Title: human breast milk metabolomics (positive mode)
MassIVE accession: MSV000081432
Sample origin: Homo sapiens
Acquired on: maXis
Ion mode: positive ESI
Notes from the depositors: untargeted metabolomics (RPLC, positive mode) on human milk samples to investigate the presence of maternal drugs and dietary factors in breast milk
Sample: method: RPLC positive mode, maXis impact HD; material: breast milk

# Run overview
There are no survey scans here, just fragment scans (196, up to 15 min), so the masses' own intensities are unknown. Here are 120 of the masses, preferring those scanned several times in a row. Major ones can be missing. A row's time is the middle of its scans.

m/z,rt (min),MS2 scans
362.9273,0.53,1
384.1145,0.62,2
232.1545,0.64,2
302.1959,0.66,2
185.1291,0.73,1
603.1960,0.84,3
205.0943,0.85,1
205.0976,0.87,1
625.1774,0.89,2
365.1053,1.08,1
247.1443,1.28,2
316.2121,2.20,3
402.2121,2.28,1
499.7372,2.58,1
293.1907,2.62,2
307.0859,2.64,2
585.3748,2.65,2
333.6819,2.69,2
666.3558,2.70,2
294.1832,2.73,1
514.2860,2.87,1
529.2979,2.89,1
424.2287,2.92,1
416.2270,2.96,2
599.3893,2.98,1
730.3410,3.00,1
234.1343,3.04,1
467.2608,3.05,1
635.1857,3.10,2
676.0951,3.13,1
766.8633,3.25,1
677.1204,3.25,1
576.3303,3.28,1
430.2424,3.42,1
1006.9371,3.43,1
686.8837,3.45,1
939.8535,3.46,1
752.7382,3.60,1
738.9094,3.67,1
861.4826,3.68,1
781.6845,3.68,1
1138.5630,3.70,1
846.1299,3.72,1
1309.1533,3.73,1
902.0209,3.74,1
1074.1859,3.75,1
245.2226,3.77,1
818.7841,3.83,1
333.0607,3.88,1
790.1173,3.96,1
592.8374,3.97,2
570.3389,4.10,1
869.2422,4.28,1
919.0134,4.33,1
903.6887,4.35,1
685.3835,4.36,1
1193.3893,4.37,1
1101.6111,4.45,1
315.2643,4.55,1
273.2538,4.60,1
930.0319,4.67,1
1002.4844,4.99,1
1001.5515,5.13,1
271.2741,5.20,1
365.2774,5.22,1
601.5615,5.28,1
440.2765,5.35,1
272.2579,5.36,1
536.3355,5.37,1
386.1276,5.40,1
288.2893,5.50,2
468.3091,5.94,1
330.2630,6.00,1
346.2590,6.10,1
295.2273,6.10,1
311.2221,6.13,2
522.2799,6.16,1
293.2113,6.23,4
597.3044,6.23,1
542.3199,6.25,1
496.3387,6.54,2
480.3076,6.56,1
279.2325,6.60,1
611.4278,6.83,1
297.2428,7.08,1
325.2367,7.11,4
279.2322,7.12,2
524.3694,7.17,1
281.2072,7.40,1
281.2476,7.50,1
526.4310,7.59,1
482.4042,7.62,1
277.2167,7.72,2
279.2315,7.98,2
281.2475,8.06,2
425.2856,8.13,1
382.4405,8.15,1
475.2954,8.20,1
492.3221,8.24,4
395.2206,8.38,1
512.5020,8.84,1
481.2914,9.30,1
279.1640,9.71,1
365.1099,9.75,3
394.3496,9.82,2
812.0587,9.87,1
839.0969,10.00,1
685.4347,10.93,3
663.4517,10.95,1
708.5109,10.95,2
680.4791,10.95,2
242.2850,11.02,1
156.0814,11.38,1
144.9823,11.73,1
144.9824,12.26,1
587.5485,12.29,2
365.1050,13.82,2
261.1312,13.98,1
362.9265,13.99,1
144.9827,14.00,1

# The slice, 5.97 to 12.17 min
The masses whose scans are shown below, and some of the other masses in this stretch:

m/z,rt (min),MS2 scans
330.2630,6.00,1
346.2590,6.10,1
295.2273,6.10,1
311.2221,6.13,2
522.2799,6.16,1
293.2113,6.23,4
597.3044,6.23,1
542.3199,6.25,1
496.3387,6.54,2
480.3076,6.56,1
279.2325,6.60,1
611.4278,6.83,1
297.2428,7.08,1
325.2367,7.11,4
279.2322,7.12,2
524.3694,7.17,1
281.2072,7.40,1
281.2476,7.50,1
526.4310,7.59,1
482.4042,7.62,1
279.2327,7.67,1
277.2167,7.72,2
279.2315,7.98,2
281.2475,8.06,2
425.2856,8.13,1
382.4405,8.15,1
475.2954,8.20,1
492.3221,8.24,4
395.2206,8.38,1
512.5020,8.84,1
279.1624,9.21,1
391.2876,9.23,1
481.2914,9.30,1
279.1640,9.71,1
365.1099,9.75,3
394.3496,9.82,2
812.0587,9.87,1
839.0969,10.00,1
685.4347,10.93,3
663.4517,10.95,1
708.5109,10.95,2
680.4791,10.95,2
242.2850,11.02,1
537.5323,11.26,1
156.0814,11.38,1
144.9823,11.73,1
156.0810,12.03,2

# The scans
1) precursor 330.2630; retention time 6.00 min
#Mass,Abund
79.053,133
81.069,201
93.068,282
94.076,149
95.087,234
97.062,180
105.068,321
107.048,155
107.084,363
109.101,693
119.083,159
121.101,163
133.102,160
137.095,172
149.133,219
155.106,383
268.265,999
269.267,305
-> Ion formula probably C18H36NO4+. A better scan would help confirm this. (p = 0.83).
Peaks: 268.265 = C17H34NO+ (CH2O3 lost) | 155.106 = C9H15O2+ | 149.133 = C11H17+ | 137.095 = C9H13O+ | 133.102 = C10H13+ | 121.101 = C9H13+ | 109.101 = C8H13+ | 107.084 = C8H11+ | 107.048 = C7H7O+ | 95.087 = C7H11+ | 81.069 = C6H9+ | 79.053 = C6H7+

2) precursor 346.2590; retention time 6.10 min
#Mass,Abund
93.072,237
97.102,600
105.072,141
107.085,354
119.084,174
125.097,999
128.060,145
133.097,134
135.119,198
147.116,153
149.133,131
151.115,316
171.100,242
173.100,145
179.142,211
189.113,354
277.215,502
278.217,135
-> Ion formula probably C18H36NO5+. A better scan would help confirm this. (p = 0.75).
Peaks: 189.113 = C9H17O4+ | 179.142 = C12H19O+ | 149.133 = C11H17+ | 147.116 = C11H15+ | 125.097 = C8H13O+ | 107.085 = C8H11+ | 97.102 = C7H13+

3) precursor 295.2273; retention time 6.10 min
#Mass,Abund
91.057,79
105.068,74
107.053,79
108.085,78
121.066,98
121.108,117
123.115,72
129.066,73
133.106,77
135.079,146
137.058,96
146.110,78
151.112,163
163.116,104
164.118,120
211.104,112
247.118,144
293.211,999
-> Ion formula probably C18H31O3+.

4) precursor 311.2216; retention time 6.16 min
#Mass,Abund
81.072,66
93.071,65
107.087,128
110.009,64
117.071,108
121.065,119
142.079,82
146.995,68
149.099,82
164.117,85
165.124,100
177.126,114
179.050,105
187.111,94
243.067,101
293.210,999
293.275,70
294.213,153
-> C18H31O4+; most likely C18H30O4 as [M+H]+. No structure assigned. (p = 0.80).
Peaks: 293.210 = C18H29O3+ (H2O lost) | 121.065 = C8H9O+ | 117.071 = C9H9+ | 107.087 = C8H11+ | 93.071 = C7H9+

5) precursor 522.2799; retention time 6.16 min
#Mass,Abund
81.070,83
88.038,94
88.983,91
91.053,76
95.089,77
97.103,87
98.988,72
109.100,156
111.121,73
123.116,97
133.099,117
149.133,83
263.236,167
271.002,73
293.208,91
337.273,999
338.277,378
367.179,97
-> Composition C24H45NO9P+; not identified further. (p = 0.93). Class: Glycerophospholipids. A better scan would help confirm this.
Peaks: 337.273 = C21H37O3+ | 263.236 = C18H31O+ | 149.133 = C11H17+ | 123.116 = C9H15+ | 109.100 = C8H13+ | 91.053 = C7H7+ | 88.038 = C3H6NO2+ | 81.070 = C6H9+

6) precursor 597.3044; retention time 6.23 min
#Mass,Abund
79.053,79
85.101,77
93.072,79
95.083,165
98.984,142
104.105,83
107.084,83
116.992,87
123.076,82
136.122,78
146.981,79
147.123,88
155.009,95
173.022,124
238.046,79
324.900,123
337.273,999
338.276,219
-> A weak lead: LPI 18:2, C27H49O12P, [M+H]+. (p = 0.58).
Peaks: 337.273 = C21H37O3+ | 155.009 = C3H8O5P+ | 107.084 = C8H11+ | 98.984 = H4O4P+ | 93.072 = C7H9+ | 85.101 = C6H13+ | 79.053 = C6H7+

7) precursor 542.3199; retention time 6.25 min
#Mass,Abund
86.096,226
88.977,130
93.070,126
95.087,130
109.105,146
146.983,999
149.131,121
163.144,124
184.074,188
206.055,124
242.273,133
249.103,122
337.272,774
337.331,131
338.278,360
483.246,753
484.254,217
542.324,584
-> A weak lead: LPC 18:2, C26H50NO7P, [M+Na]+. A better scan would help confirm this. (p = 0.60).
Peaks: 542.324 = C26H50NNaO7P+ precursor | 483.246 = C23H41NaO7P+ (C3H9N lost) | 206.055 = C5H14NNaO4P+ | 95.087 = C7H11+ | 93.070 = C7H9+ | 86.096 = C5H12N+

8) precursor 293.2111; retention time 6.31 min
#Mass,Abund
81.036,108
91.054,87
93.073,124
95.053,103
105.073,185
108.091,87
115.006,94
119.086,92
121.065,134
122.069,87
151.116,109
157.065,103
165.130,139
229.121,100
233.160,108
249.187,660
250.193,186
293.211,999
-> Ion formula probably C18H29O3+. A better scan would help confirm this.

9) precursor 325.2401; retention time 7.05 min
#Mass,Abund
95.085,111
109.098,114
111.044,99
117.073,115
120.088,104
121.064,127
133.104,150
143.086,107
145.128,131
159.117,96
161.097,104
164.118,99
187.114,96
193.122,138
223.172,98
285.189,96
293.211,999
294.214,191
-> Ion formula probably C19H33O4+. A better scan would help confirm this. (p = 0.77).
Peaks: 293.211 = C18H29O3+ (CH4O lost) | 193.122 = C12H17O2+ | 161.097 = C11H13O+ | 159.117 = C12H15+ | 143.086 = C11H11+ | 121.064 = C8H9O+ | 111.044 = C6H7O2+ | 95.085 = C7H11+

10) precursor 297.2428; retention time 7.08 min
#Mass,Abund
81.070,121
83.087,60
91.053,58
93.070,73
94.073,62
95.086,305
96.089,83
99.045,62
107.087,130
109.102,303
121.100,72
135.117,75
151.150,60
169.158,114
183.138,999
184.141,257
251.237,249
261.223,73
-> C18H33O3+; most likely C18H32O3 as [M+H]+. No structure assigned. (p = 0.82).
Peaks: 261.223 = C18H29O+ (2 H2O lost) | 251.237 = C17H31O+ (CH2O2 lost) | 183.138 = C11H19O2+ | 169.158 = C11H21O+ | 151.150 = C11H19+ | 135.117 = C10H15+ | 109.102 = C8H13+ | 107.087 = C8H11+ | 99.045 = C5H7O2+ | 95.086 = C7H11+ | 93.070 = C7H9+ | 83.087 = C6H11+ | 81.070 = C6H9+

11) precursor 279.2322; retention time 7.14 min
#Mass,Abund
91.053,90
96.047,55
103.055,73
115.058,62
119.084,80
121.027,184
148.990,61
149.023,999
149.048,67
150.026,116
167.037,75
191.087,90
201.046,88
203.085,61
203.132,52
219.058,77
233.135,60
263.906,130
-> Ion formula probably C18H31O2+. A better scan would help confirm this. Much of the strong signal is not assigned to this ion.

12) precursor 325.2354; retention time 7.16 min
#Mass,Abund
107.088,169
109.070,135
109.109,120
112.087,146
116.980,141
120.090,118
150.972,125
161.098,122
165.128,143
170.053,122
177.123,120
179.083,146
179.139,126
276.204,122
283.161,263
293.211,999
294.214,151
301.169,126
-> Ion formula probably C19H33O4+. A better scan would help confirm this. Much of the strong signal is not assigned to this ion.

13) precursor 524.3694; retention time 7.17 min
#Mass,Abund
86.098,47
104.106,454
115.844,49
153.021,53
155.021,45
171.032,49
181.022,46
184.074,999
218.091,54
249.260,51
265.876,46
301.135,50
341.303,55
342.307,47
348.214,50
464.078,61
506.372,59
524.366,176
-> Ion formula probably C26H55NO7P+. (p = 0.88). Class: Glycerophospholipids.
Peaks: 524.366 = C26H55NO7P+ precursor | 341.303 = C21H41O3+ | 249.260 = C18H33+ | 184.074 = C5H15NO4P+ | 104.106 = C5H14NO+ | 86.098 = C5H12N+

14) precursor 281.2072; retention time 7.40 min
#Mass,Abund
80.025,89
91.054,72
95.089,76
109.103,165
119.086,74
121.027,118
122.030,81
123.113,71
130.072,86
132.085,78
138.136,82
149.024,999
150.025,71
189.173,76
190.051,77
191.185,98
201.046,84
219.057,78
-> Small ions: 119.086 C9H11+, 109.103 C8H13+. No formula scored well. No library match.

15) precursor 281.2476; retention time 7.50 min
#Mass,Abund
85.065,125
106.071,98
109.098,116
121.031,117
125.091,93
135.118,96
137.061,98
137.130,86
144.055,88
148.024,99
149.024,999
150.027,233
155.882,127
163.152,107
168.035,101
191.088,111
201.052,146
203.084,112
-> Ion formula probably C18H33O2+. A better scan would help confirm this. Much of the strong signal is not assigned to this ion.

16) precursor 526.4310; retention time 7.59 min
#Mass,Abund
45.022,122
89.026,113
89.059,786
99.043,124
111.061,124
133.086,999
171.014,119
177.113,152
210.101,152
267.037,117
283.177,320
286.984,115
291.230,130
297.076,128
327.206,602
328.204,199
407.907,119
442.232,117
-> C27H60NO8+; most likely C27H56O8 as [M+NH4]+. No structure assigned. (p = 0.90). Class: Organooxygen compounds. A better scan would help confirm this.
Possible structures for C27H56O8 [M+NH4]+ (probability): CCCCCCCCCCCCCOCCOCCOCCOCCOCCOCCOCCO 0.15 | CCCCCCCCCCCC(C)OCCOCCOCCOCCOCCOCCOCCO (in silico) 0.08 | something else 0.77
Peaks: 283.177 = C12H27O7+ | 99.043 = C5H7O2+

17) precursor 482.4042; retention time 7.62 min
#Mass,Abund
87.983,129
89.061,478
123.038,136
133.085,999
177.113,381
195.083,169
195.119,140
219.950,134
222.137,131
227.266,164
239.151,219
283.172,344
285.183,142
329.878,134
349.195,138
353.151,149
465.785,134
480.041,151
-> Ion formula probably C25H56NO7+. The call may need more than this one scan. Much of the strong signal is not assigned to this ion.

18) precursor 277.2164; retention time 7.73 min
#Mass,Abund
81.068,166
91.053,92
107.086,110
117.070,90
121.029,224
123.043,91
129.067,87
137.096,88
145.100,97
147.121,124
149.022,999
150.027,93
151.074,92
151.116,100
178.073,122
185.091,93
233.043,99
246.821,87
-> Ion formula probably C18H29O2+. Much of the strong signal is not assigned to this ion.

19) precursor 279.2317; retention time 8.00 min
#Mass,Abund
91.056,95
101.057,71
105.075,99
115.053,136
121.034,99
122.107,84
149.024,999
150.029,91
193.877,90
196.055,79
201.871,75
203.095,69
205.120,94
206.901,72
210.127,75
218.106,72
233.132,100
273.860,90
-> Composition C18H31O2+; not identified further. A better scan would help confirm this. Much of the strong signal is not assigned to this ion.

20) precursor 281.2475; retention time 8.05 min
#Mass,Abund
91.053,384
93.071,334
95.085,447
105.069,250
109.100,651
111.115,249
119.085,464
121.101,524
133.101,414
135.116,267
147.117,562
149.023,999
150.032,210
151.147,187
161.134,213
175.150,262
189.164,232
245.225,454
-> C18H33O2+; most likely C18H32O2 as [M+H]+. No structure assigned. (p = 0.70).
Peaks: 245.225 = C18H29+ (2 H2O lost) | 151.147 = C11H19+ | 147.117 = C11H15+ | 135.116 = C10H15+ | 133.101 = C10H13+ | 121.101 = C9H13+ | 119.085 = C9H11+ | 109.100 = C8H13+ | 105.069 = C8H9+ | 95.085 = C7H11+ | 93.071 = C7H9+ | 91.053 = C7H7+

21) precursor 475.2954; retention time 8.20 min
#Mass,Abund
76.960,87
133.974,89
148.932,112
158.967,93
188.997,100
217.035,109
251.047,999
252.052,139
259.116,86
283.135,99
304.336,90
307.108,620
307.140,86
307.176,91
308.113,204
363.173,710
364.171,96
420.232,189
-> Tentatively bis(2,4-ditert-butylphenyl) hydrogen phosphate, CC(C)(C)c1ccc(OP(=O)(O)Oc2ccc(C(C)(C)C)cc2C(C)(C)C)c(C(C)(C)C)c1 (C28H43O4P, [M+H]+). A better scan would help confirm this. (p = 0.52).
Possible structures for C28H43O4P [M+H]+ (probability): bis(2,4-ditert-butylphenyl) hydrogen phosphate, CC(C)(C)c1ccc(OP(=O)(O)Oc2ccc(C(C)(C)C)cc2C(C)(C)C)c(C(C)(C)C)c1 0.52 | something else 0.48
Peaks: 363.173 = C20H28O4P+ | 307.108 = C16H20O4P+ | 251.047 = C12H12O4P+

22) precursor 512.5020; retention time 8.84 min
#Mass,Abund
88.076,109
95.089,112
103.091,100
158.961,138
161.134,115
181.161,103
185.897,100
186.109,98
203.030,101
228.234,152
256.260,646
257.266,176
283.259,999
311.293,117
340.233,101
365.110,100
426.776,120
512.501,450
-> Ion formula probably C32H66NO3+. A better scan would help confirm this. Much of the strong signal is not assigned to this ion.

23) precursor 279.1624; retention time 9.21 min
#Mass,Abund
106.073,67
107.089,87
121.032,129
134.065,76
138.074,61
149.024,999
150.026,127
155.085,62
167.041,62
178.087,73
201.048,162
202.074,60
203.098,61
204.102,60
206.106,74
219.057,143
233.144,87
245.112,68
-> Composition C16H23O4+; not identified further. A better scan would help confirm this. (p = 0.95).
Peaks: 149.024 = C8H5O3+

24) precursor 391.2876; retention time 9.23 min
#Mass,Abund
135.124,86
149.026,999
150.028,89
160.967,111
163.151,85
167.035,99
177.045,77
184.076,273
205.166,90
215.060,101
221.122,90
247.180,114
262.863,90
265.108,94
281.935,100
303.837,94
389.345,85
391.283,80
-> Ion formula probably C24H39O4+. Much of the strong signal is not assigned to this ion.

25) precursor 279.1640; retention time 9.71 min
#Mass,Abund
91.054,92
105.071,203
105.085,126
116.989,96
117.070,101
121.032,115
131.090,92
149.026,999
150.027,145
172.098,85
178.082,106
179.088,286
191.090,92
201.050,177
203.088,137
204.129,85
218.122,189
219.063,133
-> Small ions: 117.070 C9H9+. No formula scored well. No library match.

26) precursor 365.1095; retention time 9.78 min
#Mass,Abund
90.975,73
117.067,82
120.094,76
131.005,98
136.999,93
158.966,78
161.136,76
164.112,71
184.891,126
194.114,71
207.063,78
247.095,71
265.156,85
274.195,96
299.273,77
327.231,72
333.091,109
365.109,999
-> Ion formula probably C12H22NaO11+. A better scan would help confirm this.

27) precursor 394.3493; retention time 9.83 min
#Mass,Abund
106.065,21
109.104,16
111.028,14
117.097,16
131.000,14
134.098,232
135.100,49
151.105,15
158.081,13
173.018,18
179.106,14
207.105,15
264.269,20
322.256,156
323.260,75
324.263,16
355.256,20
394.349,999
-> C28H44N+; most likely C28H43N as [M+H]+. No structure assigned. A better scan would help confirm this. (p = 0.88).
Peaks: 394.349 = C28H44N+ precursor | 322.256 = C23H32N+ (C5H12 lost) | 264.269 = C18H34N+ | 134.098 = C9H12N+ | 106.065 = C7H8N+

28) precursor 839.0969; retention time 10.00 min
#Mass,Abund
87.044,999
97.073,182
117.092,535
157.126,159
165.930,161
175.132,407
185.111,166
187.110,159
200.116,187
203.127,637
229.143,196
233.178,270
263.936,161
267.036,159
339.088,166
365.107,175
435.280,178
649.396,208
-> Small ions: 87.044 C4H7O2+. No formula scored well. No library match.

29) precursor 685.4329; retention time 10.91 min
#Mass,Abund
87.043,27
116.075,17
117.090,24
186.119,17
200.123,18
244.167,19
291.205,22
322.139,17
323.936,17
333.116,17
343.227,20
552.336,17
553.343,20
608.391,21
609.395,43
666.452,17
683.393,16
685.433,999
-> Ion formula probably C42H63NaO4P+. This ion alone may not settle the call.

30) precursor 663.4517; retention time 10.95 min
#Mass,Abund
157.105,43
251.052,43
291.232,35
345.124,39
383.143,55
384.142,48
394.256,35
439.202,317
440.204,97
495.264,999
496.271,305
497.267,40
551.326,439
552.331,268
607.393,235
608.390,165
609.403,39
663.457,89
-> C42H63O4P, [M+H]+: Tris(2,4-di-tert-butylphenyl)phosphate or an isomer (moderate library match). CC(C)(C)c1ccc(OP(=O)(Oc2ccc(C(C)(C)C)cc2C(C)(C)C)Oc2ccc(C(C)(C)C)cc2C(C)(C)C)c(C(C)(C)C)c1. (Organic acids and derivatives > Organic phosphoric acids and derivatives).
Peaks: 663.457 = C42H64O4P+ precursor | 609.403 = C38H58O4P+ (C4H6 lost) | 607.393 = C38H56O4P+ (C4H8 lost) | 551.326 = C34H48O4P+ | 495.264 = C30H40O4P+ | 439.202 = C26H32O4P+ | 383.143 = C22H24O4P+

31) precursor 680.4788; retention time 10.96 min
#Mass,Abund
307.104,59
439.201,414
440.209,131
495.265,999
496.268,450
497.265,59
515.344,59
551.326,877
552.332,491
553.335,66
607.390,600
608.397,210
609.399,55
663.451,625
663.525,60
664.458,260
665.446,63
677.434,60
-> Comes out with scan 30, and together they fit one molecule, C42H63O4P, as [M+H]+ there and [M+NH4]+ here. Likely Tris(2,4-di-tert-butylphenyl)phosphate, CC(C)(C)c1ccc(OP(=O)(Oc2ccc(C(C)(C)C)cc2C(C)(C)C)Oc2ccc(C(C)(C)C)cc2C(C)(C)C)c(C(C)(C)C)c1 (C42H63O4P, [M+NH4]+). (p = 0.78). Class: Organic phosphoric acids and derivatives.
Possible structures for C42H63O4P [M+NH4]+ (probability): Tris(2,4-di-tert-butylphenyl)phosphate, CC(C)(C)c1ccc(OP(=O)(Oc2ccc(C(C)(C)C)cc2C(C)(C)C)Oc2ccc(C(C)(C)C)cc2C(C)(C)C)c(C(C)(C)C)c1 0.78 | something else 0.22
Peaks: 663.451 = C42H64O4P+ (NH3 lost) | 607.390 = C38H56O4P+ (C4H11N lost) | 551.326 = C34H48O4P+ | 495.265 = C30H40O4P+ | 439.201 = C26H32O4P+

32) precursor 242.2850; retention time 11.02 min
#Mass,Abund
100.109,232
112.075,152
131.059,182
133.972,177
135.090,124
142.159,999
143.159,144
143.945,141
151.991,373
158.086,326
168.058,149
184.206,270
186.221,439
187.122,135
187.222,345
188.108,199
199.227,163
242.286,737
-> Tentatively Tetrabutylammonium, CCCC[N+](CCCC)(CCCC)CCCC (C16H36N, [M]+). Much of the strong signal is not assigned to this ion.

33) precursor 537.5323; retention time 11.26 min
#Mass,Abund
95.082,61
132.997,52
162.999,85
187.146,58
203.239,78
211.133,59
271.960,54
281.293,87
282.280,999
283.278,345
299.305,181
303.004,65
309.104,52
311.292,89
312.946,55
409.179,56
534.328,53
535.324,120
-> Tentatively N-[2-(hexadecanoylamino)ethyl]hexadecanamide, CCCCCCCCCCCCCCCC(=O)NCCNC(=O)CCCCCCCCCCCCCCC or a related isomer (C34H68N2O2, [M+H]+). A better scan would help confirm this. (p = 0.69).
Peaks: 311.292 = C20H39O2+ | 299.305 = C18H39N2O+ | 282.280 = C18H36NO+ | 281.293 = C18H37N2+ | 187.146 = C9H19N2O2+

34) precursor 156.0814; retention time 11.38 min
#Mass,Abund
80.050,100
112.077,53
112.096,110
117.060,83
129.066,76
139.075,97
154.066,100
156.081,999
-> Ion formula probably C11H10N+.

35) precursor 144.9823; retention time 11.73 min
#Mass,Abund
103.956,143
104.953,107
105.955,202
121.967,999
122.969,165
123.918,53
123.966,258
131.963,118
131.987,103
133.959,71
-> Reads as inorganic or metal-containing ion. (p = 0.80)

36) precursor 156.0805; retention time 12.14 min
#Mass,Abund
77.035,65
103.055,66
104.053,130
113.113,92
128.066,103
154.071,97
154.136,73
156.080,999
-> Composition C11H10N+; not identified further. A better scan would help confirm this.

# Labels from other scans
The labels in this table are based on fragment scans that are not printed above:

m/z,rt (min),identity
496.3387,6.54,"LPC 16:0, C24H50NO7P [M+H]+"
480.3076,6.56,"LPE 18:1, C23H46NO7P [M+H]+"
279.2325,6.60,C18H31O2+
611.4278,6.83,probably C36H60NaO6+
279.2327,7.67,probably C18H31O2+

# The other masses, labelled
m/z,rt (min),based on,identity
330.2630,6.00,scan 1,tentatively C18H36NO4+
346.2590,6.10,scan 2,tentatively C18H36NO5+
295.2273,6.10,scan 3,tentatively C18H31O3+
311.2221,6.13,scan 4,probably C18H30O4 [M+H]+
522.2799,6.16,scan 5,probably C24H45NO9P+
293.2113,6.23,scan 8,tentatively C18H29O3+
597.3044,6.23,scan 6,"tentatively LPI 18:2, C27H49O12P [M+H]+"
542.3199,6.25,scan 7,"tentatively LPC 18:2, C26H50NO7P [M+Na]+"
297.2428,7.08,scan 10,probably C18H32O3 [M+H]+
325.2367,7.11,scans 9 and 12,tentatively C19H33O4+
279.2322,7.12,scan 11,tentatively C18H31O2+ (the spectrum may be mixed)
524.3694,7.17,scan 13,tentatively C26H55NO7P+
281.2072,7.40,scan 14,unlabelled
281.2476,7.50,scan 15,tentatively C18H33O2+ (the spectrum may be mixed)
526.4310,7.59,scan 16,probably C27H56O8 [M+NH4]+
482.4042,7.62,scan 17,tentatively C25H56NO7+ (the spectrum may be mixed)
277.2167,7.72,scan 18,tentatively C18H29O2+ (the spectrum may be mixed)
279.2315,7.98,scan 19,probably C18H31O2+ (the spectrum may be mixed)
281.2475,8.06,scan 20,probably C18H32O2 [M+H]+
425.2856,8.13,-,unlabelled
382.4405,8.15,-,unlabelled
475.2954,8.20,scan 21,"tentatively bis(2,4-ditert-butylphenyl) hydrogen phosphate, C28H43O4P [M+H]+, usually a lab contaminant"
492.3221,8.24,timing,"probably [M+NH4]+ of the molecule that gives 475.2954 (C28H43O4P), usually a lab contaminant"
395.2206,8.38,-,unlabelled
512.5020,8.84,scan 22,tentatively C32H66NO3+ (the spectrum may be mixed)
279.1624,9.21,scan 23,probably C16H23O4+
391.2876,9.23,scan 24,tentatively C24H39O4+ (the spectrum may be mixed)
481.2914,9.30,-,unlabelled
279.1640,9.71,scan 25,unlabelled
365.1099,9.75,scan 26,tentatively C12H22NaO11+
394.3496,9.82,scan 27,probably C28H43N [M+H]+
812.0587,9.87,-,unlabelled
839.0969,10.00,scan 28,unlabelled
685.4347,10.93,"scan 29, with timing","probably [M+Na]+ of the molecule that gives 680.4791 (likely Tris(2,4-di-tert-butylphenyl)phosphate), usually a lab contaminant"
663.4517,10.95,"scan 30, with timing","probably [M+H]+ of the molecule that gives 680.4791 (likely Tris(2,4-di-tert-butylphenyl)phosphate), usually a lab contaminant"
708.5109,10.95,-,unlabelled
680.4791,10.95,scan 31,"likely Tris(2,4-di-tert-butylphenyl)phosphate, C42H63O4P [M+NH4]+, usually a lab contaminant"
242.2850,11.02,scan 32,"tentatively Tetrabutylammonium, C16H36N [M]+ (the spectrum may be mixed), usually a lab contaminant"
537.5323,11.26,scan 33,"tentatively N-[2-(hexadecanoylamino)ethyl]hexadecanamide or an isomer, C34H68N2O2 [M+H]+, usually a lab contaminant"
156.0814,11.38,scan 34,tentatively C11H10N+
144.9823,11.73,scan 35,probably an inorganic or metal-containing ion
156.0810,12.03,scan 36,probably C11H10N+

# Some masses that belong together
- At 8.20 min, 2 masses probably come from one molecule, tentatively bis(2,4-ditert-butylphenyl) hydrogen phosphate (C28H43O4P), usually a lab contaminant: 475.2954 [M+H]+ and 492.3221 [M+NH4]+.
- At 10.95 min, 3 masses probably come from one molecule, likely Tris(2,4-di-tert-butylphenyl)phosphate (C42H63O4P), usually a lab contaminant: 680.4791 [M+NH4]+, 663.4517 [M+H]+ and 685.4347 [M+Na]+.